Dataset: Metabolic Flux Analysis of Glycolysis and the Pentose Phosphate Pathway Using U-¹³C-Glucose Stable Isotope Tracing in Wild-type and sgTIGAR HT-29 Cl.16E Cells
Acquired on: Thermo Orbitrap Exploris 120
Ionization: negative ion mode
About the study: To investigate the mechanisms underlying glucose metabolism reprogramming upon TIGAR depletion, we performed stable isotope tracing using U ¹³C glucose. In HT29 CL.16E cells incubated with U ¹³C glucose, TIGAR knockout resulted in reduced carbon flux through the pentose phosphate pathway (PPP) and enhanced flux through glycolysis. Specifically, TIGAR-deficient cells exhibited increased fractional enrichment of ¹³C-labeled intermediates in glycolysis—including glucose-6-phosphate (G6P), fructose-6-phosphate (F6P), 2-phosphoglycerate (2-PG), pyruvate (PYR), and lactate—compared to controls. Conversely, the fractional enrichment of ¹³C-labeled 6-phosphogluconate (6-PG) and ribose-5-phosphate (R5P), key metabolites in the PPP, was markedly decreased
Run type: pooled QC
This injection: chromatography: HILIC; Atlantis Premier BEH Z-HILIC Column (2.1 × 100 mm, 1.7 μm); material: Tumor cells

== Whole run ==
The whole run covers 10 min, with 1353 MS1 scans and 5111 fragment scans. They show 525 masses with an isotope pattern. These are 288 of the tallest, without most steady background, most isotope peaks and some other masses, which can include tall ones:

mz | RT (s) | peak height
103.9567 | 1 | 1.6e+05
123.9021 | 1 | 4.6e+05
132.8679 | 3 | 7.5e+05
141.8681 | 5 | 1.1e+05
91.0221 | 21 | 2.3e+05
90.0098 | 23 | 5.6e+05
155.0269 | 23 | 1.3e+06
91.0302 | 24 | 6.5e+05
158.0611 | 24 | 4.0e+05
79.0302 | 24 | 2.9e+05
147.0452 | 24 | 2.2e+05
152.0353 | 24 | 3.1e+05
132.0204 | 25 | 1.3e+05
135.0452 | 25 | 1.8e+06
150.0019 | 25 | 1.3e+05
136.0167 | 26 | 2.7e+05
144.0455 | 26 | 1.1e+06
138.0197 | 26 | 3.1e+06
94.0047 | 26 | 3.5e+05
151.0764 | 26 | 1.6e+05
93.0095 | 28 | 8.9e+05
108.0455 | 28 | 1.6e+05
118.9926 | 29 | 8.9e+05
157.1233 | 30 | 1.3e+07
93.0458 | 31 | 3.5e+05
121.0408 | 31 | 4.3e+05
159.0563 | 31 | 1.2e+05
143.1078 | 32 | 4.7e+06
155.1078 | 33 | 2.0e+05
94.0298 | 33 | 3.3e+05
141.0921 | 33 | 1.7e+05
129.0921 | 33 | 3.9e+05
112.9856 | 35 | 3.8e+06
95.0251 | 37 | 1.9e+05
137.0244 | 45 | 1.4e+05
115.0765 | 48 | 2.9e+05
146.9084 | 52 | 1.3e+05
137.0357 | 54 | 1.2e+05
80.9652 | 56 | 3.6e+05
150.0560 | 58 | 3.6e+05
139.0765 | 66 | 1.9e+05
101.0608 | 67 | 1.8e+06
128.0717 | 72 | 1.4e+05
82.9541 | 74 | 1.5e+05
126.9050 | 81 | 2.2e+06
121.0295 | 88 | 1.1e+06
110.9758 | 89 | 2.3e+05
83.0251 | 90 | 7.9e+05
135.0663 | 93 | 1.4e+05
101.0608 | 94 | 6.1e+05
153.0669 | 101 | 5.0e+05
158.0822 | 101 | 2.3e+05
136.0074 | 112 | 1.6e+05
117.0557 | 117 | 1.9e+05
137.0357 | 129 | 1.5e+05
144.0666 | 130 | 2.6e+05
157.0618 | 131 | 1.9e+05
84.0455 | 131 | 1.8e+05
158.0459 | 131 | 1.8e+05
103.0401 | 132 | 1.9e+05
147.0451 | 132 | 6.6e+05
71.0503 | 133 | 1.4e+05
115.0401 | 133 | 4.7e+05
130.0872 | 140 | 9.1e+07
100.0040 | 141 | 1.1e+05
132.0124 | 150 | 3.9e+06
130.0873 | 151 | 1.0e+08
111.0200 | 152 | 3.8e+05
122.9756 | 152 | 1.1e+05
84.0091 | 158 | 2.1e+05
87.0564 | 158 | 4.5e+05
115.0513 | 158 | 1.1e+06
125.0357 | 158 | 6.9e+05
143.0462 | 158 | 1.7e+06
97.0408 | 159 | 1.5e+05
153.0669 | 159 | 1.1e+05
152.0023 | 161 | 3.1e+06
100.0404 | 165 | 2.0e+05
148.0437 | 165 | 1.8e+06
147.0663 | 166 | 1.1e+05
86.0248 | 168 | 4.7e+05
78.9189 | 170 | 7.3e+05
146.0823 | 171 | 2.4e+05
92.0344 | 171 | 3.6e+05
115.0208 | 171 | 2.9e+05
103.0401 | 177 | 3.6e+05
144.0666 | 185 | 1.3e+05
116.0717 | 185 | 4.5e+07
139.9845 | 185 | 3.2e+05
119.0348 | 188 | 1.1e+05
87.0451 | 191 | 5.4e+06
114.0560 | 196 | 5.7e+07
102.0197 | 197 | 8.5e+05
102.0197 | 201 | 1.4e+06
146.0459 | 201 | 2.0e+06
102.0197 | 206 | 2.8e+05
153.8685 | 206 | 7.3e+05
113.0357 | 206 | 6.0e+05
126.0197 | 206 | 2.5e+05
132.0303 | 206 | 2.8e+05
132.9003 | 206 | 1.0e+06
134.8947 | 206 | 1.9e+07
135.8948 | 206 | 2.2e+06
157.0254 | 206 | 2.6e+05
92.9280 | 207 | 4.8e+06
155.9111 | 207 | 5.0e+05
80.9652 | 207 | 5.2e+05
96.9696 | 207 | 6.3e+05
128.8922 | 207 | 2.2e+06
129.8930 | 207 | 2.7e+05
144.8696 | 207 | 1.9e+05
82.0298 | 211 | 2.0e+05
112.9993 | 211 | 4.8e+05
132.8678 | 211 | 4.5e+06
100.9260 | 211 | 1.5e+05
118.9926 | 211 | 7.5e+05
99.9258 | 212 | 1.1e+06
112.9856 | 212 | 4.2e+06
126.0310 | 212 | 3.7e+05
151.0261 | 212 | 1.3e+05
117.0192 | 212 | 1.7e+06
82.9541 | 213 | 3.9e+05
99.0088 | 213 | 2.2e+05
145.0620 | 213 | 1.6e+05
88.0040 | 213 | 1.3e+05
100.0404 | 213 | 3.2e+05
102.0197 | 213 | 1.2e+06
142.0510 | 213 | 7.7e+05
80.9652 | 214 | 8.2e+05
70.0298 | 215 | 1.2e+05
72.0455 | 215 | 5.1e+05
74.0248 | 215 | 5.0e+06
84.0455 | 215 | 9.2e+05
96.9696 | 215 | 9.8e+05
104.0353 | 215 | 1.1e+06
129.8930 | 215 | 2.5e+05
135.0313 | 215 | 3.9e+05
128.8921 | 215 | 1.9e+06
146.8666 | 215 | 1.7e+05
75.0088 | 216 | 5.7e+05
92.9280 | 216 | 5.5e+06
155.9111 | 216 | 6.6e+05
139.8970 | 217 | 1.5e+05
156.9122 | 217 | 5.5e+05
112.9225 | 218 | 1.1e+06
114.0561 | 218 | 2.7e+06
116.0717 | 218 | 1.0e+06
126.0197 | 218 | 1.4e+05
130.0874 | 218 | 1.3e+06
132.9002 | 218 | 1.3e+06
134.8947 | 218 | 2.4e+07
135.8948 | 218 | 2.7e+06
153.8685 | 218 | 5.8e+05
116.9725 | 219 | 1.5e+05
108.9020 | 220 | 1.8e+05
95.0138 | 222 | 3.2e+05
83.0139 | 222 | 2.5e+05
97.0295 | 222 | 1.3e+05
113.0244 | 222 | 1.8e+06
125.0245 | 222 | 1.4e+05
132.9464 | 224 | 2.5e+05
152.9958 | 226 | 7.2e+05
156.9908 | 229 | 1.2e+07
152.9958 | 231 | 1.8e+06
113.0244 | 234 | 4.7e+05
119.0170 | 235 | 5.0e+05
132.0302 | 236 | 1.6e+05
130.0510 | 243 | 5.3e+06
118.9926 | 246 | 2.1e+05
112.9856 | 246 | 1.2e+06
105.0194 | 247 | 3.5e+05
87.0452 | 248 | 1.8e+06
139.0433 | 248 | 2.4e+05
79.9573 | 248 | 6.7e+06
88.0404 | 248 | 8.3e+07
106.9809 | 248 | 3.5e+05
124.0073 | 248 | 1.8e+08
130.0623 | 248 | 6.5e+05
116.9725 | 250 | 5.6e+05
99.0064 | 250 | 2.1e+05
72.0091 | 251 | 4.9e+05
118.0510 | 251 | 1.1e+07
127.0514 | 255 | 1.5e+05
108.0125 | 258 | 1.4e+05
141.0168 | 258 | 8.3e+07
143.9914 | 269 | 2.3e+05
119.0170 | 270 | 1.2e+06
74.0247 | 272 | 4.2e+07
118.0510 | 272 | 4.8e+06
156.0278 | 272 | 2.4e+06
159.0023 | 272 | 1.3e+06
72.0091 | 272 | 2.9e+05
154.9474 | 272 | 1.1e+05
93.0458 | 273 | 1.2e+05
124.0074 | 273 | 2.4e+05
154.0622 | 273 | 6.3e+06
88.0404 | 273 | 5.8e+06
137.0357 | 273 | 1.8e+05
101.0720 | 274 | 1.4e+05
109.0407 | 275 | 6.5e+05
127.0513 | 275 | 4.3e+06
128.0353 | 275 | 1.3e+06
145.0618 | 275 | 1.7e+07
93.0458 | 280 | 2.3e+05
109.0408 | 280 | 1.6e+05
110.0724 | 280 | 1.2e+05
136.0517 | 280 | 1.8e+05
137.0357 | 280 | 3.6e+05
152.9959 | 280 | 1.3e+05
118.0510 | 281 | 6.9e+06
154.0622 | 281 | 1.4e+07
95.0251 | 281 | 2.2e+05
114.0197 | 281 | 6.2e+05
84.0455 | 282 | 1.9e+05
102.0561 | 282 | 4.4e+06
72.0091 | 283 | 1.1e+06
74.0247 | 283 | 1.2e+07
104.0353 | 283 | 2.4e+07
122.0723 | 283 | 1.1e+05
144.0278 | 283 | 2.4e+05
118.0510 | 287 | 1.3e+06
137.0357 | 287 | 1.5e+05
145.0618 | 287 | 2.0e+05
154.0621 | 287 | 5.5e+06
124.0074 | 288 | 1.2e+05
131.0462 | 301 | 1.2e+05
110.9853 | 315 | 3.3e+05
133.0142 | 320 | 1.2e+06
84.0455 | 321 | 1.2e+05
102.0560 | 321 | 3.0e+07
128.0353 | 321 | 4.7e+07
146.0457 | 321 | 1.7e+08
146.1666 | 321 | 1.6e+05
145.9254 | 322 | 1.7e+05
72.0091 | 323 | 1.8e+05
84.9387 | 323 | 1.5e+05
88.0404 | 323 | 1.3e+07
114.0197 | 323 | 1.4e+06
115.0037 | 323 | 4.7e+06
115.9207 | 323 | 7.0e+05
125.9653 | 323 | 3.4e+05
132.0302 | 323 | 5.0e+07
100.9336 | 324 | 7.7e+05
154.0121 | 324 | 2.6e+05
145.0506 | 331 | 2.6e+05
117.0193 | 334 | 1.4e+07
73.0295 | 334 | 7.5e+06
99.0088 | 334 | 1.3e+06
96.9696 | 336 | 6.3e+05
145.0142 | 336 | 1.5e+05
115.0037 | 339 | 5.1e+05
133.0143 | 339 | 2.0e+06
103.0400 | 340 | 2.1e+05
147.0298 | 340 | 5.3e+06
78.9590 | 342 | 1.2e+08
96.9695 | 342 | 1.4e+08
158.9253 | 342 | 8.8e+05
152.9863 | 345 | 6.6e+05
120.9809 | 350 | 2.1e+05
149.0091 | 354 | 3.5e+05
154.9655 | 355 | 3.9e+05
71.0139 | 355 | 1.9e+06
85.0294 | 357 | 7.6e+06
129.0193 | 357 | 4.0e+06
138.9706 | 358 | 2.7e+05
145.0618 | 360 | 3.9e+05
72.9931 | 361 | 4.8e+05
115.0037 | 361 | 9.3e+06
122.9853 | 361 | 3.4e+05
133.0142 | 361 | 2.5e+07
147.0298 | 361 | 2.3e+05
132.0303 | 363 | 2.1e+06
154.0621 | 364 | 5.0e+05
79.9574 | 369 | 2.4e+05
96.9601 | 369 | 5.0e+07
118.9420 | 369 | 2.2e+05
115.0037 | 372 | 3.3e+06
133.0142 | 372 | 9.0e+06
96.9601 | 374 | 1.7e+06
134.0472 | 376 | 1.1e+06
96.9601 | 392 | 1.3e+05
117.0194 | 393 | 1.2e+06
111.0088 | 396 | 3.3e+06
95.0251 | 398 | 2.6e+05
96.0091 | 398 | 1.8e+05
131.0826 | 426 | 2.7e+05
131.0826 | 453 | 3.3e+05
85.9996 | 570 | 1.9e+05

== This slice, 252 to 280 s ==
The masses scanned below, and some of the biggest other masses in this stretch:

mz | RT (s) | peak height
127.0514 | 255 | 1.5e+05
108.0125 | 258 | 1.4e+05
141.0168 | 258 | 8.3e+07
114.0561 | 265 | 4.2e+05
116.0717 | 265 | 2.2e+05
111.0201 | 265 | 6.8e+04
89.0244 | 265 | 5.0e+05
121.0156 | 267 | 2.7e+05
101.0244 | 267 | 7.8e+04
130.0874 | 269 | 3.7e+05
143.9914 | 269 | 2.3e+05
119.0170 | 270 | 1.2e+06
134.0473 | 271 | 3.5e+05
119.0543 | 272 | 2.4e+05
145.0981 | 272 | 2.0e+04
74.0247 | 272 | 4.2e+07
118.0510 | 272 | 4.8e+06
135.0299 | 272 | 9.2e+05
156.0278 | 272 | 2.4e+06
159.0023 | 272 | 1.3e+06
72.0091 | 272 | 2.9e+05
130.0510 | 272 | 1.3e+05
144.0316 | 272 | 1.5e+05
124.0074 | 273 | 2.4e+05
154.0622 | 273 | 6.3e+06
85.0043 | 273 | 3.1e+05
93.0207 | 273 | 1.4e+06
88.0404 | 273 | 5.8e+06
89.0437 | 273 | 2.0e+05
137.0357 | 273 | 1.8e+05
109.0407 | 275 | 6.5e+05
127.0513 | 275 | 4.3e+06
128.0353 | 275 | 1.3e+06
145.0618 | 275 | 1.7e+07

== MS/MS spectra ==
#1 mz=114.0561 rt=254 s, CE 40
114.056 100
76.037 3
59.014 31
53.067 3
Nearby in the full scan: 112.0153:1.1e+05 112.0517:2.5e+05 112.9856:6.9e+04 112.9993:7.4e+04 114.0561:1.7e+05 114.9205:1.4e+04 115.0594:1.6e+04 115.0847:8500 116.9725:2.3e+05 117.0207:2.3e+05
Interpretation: The ion is C5H8NO2-. (p = 0.99)

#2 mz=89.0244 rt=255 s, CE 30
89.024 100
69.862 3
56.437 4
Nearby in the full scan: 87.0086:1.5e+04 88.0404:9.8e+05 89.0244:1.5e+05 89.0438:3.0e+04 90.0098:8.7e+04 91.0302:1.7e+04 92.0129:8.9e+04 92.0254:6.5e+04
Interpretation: The ion is C3H5O3-. This scan alone may not settle the call.

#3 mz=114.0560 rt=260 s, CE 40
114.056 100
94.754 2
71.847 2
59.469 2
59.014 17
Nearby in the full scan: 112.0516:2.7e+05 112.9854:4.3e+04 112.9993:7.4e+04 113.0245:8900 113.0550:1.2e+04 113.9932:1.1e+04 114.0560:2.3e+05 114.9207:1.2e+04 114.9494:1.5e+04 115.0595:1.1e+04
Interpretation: The ion is C5H8NO2-. This scan alone may not settle the call. (p = 0.96)

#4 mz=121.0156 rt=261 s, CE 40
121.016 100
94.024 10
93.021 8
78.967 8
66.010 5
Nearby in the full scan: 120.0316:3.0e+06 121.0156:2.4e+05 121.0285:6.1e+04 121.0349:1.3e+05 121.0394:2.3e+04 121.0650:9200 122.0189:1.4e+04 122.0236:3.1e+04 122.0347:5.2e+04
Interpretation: Precursor loses CO to 93.021. Tentative composition C4HN4O-. This scan alone may not settle the call. The spectrum may be mixed.

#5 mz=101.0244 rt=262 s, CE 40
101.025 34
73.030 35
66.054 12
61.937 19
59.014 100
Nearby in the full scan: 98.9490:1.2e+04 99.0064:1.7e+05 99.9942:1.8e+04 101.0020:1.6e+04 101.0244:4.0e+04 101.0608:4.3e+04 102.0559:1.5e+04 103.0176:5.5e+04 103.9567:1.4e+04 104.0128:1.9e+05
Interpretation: The ion is C4H5O3-. (p = 1.00)

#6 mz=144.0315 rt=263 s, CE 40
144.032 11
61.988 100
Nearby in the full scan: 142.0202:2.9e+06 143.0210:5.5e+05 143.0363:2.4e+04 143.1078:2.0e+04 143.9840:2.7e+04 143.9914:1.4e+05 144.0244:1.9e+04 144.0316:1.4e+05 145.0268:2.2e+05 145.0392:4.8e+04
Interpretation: Tentative composition C6H2N5-. Much of the strong signal is not assigned to this ion. The spectrum may be mixed.

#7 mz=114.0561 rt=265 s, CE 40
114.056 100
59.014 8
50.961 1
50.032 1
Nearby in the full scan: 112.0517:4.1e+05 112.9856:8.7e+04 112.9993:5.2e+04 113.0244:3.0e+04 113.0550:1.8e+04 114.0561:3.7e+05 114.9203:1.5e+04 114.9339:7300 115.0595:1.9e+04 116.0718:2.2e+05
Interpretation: The ion is C5H8NO2-. (p = 0.98)

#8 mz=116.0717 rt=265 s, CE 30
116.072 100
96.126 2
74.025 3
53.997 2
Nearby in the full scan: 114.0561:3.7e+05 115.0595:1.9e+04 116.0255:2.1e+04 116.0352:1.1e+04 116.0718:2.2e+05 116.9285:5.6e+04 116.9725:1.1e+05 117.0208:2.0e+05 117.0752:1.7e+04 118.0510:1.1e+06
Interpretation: Precursor loses C3H6 to 74.025. C5H10NO2-; most likely C5H11NO2 as [M-H]-. No structure assigned.

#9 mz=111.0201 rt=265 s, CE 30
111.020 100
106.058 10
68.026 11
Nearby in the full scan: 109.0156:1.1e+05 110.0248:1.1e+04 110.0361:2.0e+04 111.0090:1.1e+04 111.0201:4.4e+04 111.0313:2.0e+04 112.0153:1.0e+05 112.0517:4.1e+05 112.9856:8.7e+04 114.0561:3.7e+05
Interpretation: The ion is C4H3N2O2-. This ion alone may not settle the call.

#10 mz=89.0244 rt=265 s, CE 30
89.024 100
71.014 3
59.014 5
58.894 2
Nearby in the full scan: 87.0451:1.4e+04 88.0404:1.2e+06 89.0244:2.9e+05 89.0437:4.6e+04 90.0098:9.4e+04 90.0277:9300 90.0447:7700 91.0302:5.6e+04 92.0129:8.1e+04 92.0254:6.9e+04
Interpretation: C3H5O3-; most likely C3H6O3 as [M-H]-. No structure assigned. (p = 0.91).
Candidates for C3H6O3 [M-H]-, with the chance of each:
  0.28 cyclopropane-1,1,2-triol, OC1CC1(O)O
  0.11 2-(hydroxymethyl)oxiran-2-ol, OCC1(O)CO1
  0.11 3-hydroxypropionic acid, O=C(O)CCO
  0.09 Dihydroxyacetone, O=C(CO)CO
  0.41 not listed

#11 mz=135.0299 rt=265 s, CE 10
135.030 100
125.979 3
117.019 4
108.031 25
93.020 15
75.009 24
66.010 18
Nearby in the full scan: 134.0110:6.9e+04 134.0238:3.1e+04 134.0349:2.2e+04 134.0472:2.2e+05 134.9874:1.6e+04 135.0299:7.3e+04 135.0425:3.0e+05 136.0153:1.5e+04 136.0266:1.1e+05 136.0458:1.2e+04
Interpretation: Precursor loses C2H2O to 93.020, C2H4O2 to 75.009. The ion is C4H7O5-. The spectrum may be mixed.

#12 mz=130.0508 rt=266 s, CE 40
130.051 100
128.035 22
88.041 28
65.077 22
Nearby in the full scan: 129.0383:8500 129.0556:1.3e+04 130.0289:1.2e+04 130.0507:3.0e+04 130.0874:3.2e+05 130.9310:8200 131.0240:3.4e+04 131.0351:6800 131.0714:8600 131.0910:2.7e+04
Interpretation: Precursor loses C2H2O to 88.041. The ion is C5H8NO3-. The spectrum may be mixed.

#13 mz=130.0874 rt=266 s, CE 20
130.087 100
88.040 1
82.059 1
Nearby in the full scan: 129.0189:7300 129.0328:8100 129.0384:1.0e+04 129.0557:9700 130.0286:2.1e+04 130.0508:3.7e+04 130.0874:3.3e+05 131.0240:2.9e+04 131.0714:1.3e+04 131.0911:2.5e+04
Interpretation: Precursor loses C3H6 to 88.040. C6H12NO2-; most likely C6H13NO2 as [M-H]-. No structure assigned. This scan alone may not settle the call. (p = 0.83)

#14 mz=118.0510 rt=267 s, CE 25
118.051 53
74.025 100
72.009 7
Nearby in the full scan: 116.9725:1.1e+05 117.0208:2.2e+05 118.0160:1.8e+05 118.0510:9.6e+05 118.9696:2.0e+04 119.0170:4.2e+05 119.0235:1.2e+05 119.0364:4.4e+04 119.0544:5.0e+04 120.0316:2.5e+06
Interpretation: [M-H]- of C4H9NO3, probably threonine, CC(O)C(N)C(=O)O. (p = 0.80).
Candidates for C4H9NO3 [M-H]-, with the chance of each:
  0.80 threonine, CC(O)C(N)C(=O)O
  0.04 1-amino-1,3-dihydroxybutan-2-one, CC(O)C(=O)C(N)O
  0.16 not listed

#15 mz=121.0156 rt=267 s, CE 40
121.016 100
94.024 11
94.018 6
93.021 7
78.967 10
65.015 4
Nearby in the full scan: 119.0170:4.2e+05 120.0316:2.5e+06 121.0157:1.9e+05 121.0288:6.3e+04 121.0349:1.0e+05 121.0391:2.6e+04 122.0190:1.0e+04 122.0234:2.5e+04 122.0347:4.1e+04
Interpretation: Precursor loses CO to 93.021. Tentative composition C4HN4O-. This scan alone may not settle the call. The spectrum may be mixed.

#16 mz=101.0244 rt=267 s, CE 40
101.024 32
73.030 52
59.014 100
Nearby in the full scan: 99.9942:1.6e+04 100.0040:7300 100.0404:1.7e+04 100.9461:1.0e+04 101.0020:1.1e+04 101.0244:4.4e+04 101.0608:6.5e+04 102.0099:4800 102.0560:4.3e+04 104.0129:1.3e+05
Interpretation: The ion is C4H5O3-. (p = 1.00)

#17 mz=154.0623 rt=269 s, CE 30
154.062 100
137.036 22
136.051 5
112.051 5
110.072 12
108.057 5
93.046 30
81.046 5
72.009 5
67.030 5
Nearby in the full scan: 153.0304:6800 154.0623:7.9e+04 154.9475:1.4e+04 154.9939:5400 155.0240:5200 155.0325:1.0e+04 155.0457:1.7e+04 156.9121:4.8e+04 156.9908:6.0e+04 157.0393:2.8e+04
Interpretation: histidine, C6H9N3O2, [M-H]-, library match (level 2). SMILES NC(Cc1c[nH]cn1)C(=O)O Regioisomers cannot be ruled out by MS2.

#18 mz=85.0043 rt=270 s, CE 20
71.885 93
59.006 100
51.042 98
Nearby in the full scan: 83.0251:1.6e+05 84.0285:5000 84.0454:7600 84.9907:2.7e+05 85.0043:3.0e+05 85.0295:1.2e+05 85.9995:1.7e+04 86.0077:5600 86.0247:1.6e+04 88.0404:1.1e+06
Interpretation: Tentative composition C2HN2O2-. Much of the strong signal is not assigned to this ion. The spectrum may be mixed.

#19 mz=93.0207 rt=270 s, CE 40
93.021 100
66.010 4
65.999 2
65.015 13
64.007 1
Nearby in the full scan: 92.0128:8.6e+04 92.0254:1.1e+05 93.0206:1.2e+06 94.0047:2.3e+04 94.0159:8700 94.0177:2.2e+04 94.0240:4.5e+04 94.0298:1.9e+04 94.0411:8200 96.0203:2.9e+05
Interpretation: Precursor loses HCN to 66.010. C3HN4-; most likely C3H2N4 as [M-H]-. No structure assigned.

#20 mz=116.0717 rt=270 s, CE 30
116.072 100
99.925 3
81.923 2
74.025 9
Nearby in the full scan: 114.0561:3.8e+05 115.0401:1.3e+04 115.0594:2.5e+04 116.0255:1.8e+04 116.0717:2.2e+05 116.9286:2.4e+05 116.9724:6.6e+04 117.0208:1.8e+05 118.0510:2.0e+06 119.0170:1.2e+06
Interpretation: C5H10NO2-; most likely C5H11NO2 as [M-H]-. No structure assigned. (p = 0.92)

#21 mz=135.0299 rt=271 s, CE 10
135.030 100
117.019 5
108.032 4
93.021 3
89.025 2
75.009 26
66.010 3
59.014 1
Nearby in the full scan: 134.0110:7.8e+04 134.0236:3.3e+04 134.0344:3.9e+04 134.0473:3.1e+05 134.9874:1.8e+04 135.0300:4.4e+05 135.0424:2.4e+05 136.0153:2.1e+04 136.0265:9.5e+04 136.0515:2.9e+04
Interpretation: The ion is C4H7O5-. (p = 0.97)

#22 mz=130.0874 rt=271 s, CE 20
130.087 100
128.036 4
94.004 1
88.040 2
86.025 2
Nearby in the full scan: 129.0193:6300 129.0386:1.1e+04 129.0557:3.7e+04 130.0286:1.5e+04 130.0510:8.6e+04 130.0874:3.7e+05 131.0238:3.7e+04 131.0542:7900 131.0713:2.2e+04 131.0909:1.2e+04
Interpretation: Precursor loses C3H6 to 88.040. C6H12NO2-; most likely C6H13NO2 as [M-H]-. No structure assigned.

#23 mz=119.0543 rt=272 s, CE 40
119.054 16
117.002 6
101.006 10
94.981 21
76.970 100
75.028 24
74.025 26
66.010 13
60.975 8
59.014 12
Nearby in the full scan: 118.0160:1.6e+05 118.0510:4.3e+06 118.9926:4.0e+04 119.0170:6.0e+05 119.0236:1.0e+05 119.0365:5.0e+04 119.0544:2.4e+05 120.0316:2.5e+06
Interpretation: The ion is C4H8NO3-. The selected precursor is its M+1 isotope peak. The spectrum may be mixed.

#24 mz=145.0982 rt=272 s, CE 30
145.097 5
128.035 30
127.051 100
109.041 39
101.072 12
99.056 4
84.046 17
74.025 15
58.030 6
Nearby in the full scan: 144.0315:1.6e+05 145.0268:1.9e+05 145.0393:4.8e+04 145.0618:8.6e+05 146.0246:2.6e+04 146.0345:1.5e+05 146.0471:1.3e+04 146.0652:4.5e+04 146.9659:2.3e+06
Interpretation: The ion is C6H13N2O2-. Much of the strong signal is not assigned to this ion. The spectrum may be mixed.

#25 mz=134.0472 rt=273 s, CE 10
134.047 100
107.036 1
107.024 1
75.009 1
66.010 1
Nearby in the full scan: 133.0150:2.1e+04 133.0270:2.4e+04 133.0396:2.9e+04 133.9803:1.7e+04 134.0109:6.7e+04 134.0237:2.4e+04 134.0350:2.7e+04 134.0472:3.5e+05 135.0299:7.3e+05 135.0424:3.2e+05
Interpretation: The ion is C5H4N5-. (p = 1.00)

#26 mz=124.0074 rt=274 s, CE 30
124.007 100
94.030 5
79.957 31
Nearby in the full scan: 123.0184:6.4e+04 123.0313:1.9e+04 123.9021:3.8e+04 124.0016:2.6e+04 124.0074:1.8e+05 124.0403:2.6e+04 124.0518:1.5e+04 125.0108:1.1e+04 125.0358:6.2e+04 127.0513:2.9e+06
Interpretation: Taurine, NCCS(=O)(=O)O; C2H7NO3S, [M-H]-. No standard was run. (p = 0.93).
Candidates for C2H7NO3S [M-H]-, with the chance of each:
  0.93 Taurine, NCCS(=O)(=O)O
  0.04 dimethylsulfamic acid, CN(C)S(=O)(=O)O
  0.03 not listed

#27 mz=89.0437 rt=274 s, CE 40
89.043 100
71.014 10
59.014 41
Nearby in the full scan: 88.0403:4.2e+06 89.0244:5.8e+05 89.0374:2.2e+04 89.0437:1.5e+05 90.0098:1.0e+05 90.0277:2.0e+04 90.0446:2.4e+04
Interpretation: Tentatively beta-Alanine, NCCC(=O)O (C3H7NO2, [M-H]-). The selected precursor is its M+1 isotope peak. (p = 0.68) The spectrum may be mixed.

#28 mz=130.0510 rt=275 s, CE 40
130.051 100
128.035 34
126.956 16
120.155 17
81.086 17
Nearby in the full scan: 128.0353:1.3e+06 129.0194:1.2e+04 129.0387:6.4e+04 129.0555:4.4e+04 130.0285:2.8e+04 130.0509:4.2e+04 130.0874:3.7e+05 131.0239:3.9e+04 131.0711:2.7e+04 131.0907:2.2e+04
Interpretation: The ion is C5H8NO3-. The spectrum may be mixed.

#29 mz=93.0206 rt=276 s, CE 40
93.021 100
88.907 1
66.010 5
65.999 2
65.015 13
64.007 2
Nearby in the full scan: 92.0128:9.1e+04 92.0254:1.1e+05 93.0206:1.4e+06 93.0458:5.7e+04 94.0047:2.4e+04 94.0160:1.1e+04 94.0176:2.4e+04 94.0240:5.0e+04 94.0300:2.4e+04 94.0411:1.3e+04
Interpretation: Precursor loses HCN to 66.010. C3HN4-; most likely C3H2N4 as [M-H]-. No structure assigned.

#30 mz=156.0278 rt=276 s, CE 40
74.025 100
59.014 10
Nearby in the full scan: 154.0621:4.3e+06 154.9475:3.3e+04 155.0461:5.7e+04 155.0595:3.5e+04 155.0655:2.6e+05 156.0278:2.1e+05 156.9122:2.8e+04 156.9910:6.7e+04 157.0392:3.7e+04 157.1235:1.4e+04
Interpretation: The ion is C4H7NNaO4-. This ion alone may not settle the call. (p = 0.98)

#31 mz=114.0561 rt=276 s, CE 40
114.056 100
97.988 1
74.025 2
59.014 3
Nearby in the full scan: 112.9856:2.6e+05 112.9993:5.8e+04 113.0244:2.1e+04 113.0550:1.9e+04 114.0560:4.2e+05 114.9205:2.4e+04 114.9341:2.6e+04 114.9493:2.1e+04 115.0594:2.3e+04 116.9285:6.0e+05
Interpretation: The ion is C5H8NO2-. (p = 0.99)

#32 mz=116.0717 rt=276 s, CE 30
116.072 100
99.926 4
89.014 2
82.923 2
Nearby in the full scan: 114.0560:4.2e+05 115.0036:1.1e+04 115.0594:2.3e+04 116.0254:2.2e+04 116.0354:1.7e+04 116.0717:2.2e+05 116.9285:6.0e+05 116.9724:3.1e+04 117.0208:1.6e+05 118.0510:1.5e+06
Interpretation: Tentative composition C5H10NO2-.

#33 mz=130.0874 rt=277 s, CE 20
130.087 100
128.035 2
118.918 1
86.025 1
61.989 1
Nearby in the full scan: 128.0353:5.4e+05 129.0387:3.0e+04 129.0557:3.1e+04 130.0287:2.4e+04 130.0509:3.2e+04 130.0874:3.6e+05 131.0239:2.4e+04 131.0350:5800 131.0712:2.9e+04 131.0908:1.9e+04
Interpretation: The ion is C6H12NO2-.

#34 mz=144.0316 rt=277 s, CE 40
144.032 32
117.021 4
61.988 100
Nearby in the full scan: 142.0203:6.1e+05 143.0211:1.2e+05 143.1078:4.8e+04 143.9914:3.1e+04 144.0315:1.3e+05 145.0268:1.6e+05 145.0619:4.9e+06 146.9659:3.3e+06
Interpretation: Tentative composition C6H2N5-. Much of the strong signal is not assigned to this ion.

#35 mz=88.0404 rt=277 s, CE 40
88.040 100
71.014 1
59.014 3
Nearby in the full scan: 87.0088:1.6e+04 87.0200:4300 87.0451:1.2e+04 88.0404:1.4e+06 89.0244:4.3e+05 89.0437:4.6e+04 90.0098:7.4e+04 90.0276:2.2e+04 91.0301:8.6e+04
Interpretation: The ion is C3H6NO2-. Possibly formed in the source. (p = 1.00)

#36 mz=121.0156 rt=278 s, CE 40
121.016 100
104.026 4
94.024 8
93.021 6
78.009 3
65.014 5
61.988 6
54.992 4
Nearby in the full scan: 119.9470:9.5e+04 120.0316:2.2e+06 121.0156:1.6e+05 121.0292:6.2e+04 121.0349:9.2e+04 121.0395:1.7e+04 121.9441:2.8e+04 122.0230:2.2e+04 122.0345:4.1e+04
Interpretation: Precursor loses CO to 93.021, HNCO to 78.009. Tentative composition C4HN4O-. This scan alone may not settle the call. The spectrum may be mixed.

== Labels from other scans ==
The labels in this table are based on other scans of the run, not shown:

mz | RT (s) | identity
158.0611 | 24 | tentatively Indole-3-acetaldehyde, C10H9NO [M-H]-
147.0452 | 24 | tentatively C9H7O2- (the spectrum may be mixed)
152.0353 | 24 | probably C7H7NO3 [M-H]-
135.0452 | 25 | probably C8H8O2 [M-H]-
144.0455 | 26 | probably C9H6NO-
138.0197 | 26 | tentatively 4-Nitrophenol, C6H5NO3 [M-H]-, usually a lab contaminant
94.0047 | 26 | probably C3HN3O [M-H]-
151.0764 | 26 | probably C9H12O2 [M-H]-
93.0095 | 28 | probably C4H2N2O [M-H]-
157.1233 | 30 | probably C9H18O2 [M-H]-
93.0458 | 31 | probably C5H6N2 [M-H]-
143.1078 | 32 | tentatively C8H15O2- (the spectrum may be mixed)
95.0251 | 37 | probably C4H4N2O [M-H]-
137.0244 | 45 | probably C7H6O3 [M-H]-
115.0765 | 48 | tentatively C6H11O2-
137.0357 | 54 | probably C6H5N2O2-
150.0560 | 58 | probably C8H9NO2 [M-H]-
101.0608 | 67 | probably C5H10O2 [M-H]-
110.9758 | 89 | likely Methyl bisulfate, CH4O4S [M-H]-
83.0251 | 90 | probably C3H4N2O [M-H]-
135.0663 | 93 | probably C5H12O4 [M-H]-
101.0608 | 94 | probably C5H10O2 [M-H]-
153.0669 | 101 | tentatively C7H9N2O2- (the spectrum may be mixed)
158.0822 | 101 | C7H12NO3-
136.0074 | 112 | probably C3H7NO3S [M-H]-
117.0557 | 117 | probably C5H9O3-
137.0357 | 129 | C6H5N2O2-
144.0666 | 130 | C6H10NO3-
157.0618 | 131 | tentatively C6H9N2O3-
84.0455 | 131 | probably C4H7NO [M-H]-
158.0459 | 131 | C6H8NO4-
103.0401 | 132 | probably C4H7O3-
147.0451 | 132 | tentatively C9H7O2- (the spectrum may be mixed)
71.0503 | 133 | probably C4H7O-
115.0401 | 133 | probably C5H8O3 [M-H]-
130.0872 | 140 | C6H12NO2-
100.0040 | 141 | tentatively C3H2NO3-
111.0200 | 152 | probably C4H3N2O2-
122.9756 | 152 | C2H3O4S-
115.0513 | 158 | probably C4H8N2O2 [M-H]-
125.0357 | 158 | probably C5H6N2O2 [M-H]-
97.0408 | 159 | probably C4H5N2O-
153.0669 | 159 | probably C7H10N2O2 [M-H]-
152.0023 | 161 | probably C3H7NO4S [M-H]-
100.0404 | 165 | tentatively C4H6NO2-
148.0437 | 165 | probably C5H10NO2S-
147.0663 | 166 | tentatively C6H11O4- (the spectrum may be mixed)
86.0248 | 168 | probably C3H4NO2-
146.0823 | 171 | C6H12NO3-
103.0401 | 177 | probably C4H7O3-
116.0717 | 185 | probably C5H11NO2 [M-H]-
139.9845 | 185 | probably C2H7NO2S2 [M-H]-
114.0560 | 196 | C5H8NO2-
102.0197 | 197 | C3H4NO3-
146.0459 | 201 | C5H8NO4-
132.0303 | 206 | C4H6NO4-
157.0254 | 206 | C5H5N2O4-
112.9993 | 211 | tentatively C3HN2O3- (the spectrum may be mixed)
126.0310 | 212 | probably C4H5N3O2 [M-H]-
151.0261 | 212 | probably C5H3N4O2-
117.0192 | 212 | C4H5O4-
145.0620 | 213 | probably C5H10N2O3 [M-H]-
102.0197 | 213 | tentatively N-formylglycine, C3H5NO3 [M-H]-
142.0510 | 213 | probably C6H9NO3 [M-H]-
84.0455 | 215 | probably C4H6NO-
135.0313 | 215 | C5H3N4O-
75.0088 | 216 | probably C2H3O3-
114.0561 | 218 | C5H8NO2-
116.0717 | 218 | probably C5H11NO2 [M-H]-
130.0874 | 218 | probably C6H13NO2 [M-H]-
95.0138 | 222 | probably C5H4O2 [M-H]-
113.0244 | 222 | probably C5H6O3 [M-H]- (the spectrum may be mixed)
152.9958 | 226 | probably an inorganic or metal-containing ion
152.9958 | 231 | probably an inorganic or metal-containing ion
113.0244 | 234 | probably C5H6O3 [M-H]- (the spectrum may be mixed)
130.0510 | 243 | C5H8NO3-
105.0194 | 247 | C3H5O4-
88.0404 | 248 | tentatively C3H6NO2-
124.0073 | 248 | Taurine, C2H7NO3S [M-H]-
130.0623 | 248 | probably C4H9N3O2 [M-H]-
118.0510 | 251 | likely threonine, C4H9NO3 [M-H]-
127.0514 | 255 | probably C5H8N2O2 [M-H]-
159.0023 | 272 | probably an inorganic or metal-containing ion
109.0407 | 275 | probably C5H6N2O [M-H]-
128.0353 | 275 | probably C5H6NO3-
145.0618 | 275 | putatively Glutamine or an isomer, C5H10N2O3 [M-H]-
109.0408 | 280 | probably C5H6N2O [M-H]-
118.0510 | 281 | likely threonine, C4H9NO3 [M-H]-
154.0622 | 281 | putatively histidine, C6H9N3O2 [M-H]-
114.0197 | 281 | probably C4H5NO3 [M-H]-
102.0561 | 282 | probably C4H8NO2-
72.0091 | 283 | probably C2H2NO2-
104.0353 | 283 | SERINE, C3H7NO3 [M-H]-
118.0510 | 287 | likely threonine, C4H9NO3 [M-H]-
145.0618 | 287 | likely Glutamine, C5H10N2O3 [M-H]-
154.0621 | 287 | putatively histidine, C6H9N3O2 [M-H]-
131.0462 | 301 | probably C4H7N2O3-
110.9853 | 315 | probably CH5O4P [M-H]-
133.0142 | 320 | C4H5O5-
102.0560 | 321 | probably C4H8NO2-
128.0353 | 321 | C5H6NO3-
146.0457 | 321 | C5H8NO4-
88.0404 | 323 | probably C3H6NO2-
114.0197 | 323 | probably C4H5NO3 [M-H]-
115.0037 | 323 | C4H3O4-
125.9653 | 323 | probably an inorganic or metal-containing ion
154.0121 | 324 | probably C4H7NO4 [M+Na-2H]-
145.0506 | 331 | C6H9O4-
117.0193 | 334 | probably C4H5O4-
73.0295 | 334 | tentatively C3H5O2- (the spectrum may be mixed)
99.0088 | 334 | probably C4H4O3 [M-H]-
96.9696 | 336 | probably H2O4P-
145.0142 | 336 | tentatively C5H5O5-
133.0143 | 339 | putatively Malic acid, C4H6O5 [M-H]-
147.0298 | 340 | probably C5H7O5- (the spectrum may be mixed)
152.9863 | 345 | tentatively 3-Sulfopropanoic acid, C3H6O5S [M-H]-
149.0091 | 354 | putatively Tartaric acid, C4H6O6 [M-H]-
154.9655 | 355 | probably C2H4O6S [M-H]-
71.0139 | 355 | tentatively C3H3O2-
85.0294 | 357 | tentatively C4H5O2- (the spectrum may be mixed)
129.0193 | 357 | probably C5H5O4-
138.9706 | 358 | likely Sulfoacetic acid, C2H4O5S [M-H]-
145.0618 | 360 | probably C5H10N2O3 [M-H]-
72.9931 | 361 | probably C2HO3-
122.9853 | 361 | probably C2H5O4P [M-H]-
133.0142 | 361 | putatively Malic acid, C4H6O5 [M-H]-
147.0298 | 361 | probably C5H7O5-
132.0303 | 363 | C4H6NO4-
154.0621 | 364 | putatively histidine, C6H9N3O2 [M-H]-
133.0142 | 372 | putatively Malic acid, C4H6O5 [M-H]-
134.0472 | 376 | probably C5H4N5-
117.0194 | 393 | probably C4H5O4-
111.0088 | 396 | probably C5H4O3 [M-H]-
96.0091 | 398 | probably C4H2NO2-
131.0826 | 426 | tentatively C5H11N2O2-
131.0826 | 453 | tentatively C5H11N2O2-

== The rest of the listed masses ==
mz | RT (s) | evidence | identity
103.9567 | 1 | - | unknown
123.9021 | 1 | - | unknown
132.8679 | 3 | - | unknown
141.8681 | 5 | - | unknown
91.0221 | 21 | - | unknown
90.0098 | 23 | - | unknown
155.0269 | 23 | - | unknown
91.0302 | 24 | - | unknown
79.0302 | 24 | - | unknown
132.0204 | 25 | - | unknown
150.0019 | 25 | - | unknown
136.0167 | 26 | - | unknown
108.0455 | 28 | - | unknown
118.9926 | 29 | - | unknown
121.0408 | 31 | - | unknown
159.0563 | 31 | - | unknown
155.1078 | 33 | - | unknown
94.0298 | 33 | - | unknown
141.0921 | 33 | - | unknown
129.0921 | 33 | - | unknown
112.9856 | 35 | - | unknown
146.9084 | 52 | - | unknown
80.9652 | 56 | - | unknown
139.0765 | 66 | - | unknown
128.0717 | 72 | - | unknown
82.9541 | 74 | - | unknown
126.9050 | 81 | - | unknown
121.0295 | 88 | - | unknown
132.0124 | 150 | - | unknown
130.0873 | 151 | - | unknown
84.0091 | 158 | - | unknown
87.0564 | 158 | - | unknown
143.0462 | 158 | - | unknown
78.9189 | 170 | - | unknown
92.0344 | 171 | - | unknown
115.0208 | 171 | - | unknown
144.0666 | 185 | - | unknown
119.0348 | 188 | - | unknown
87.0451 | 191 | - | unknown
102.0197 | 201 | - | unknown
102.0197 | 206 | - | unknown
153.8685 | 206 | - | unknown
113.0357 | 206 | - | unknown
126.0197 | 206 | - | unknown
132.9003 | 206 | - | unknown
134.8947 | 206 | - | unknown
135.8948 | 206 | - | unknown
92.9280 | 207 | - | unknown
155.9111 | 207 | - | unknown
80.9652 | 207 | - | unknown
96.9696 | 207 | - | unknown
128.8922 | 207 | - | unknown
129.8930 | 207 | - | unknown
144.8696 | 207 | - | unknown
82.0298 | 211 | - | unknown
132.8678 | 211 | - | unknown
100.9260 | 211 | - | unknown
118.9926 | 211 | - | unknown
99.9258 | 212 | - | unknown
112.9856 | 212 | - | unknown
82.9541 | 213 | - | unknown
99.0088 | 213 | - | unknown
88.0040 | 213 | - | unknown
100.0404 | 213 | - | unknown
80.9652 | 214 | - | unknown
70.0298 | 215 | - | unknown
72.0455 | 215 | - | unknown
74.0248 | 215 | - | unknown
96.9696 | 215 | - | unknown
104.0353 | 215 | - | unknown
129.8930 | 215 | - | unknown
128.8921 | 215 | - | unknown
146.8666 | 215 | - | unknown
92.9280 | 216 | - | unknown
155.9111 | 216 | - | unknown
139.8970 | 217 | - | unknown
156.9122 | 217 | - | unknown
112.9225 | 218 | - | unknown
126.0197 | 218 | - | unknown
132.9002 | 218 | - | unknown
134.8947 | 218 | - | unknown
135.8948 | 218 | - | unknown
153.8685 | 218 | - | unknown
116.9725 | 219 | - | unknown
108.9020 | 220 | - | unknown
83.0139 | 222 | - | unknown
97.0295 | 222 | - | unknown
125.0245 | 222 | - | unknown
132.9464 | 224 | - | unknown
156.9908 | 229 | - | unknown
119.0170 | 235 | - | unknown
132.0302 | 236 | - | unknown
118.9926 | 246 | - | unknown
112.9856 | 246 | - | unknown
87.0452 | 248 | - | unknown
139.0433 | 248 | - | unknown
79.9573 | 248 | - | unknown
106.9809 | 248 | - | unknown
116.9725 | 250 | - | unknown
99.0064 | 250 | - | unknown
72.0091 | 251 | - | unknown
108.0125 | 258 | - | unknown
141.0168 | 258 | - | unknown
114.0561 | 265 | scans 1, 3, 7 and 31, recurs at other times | C5H8NO2- (perhaps background, or a peak's tail)
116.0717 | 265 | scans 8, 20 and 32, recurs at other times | probably C5H11NO2 [M-H]- (perhaps background, or a peak's tail)
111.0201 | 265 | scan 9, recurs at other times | probably C4H3N2O2- (perhaps background, or a peak's tail)
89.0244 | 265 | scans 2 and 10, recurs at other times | probably C3H6O3 [M-H]- (perhaps background, or a peak's tail)
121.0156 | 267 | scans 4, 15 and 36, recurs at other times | tentatively C4HN4O- (the spectrum may be mixed) (perhaps background, or a peak's tail)
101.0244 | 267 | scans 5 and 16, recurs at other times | C4H5O3- (perhaps background, or a peak's tail)
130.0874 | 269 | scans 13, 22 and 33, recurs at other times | probably C6H13NO2 [M-H]- (perhaps background, or a peak's tail)
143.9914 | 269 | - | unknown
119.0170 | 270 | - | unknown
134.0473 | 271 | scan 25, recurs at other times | C5H4N5- (perhaps background, or a peak's tail)
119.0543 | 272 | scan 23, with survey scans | probably an isotope peak of 118.0510
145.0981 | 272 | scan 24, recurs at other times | probably C6H13N2O2- (the spectrum may be mixed) (perhaps background, or a peak's tail)
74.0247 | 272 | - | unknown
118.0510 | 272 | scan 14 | likely threonine, C4H9NO3 [M-H]-
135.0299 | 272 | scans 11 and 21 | probably C4H7O5- (the spectrum may be mixed)
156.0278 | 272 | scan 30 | probably C4H7NNaO4-
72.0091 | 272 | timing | probably an in-source fragment of the molecule that gives 154.0622 (putatively histidine)
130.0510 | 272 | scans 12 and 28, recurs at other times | probably C5H8NO3- (the spectrum may be mixed) (perhaps background, or a peak's tail)
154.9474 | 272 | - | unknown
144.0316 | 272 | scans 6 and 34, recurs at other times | tentatively C6H2N5- (the spectrum may be mixed) (perhaps background, or a peak's tail)
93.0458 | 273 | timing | probably an in-source fragment of the molecule that gives 154.0622 (putatively histidine)
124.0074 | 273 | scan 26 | Taurine, C2H7NO3S [M-H]-
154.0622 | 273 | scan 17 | putatively histidine, C6H9N3O2 [M-H]-
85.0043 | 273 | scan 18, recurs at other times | tentatively C2HN2O2- (the spectrum may be mixed) (perhaps background, or a peak's tail)
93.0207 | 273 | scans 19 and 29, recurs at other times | probably C3H2N4 [M-H]- (perhaps background, or a peak's tail)
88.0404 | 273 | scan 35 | C3H6NO2-
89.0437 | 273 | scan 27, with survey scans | probably an isotope peak of 88.0404
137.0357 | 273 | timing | probably an in-source fragment of the molecule that gives 154.0622 (putatively histidine)
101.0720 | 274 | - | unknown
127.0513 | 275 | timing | probably [M-H-H2O]- of the molecule that gives 145.0618 (putatively Glutamine or an isomer)
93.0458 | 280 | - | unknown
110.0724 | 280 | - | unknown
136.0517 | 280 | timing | probably [M-H-H2O]- of the molecule that gives 154.0622 (putatively histidine)
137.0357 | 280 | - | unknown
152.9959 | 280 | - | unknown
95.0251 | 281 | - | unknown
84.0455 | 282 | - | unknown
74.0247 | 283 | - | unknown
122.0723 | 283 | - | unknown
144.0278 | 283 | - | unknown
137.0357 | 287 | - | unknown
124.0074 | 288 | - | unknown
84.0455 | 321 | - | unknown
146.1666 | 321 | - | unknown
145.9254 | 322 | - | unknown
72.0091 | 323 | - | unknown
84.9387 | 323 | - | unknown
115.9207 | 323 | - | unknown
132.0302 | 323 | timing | probably [M-H]- of the molecule that gives 154.0121 (C4H7NO4)
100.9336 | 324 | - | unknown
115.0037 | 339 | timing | probably [M-H-H2O]- of the molecule that gives 133.0143 (putatively Malic acid)
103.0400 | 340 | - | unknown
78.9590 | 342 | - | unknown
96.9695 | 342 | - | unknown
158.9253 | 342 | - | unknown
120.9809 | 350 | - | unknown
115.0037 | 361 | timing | probably [M-H-H2O]- of the molecule that gives 133.0142 (putatively Malic acid)
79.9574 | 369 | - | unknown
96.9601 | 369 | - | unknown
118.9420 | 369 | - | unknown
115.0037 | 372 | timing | probably [M-H-H2O]- of the molecule that gives 133.0142 (putatively Malic acid)
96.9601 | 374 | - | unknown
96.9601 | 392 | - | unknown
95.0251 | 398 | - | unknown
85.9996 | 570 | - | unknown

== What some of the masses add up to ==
- At 273 s, 4 masses probably come from one molecule, putatively histidine (C6H9N3O2): 154.0622 [M-H]-, 72.0091 fragment, 93.0458 fragment and 137.0357 fragment.
- At 275 s, 2 masses probably come from one molecule, putatively Glutamine or an isomer (C5H10N2O3): 145.0618 [M-H]- and 127.0513 [M-H-H2O]-.
- At 281 s, 2 masses probably come from one molecule, putatively histidine (C6H9N3O2): 154.0622 [M-H]- and 136.0517 [M-H-H2O]-.
- At 324 s, 2 masses probably come from one molecule, C4H7NO4: 154.0121 [M+Na-2H]- and 132.0302 [M-H]-.
- At 339 s, 2 masses probably come from one molecule, putatively Malic acid (C4H6O5): 133.0143 [M-H]- and 115.0037 [M-H-H2O]-.
- At 361 s, 2 masses probably come from one molecule, putatively Malic acid (C4H6O5): 133.0142 [M-H]- and 115.0037 [M-H-H2O]-.
- At 372 s, 2 masses probably come from one molecule, putatively Malic acid (C4H6O5): 133.0142 [M-H]- and 115.0037 [M-H-H2O]-.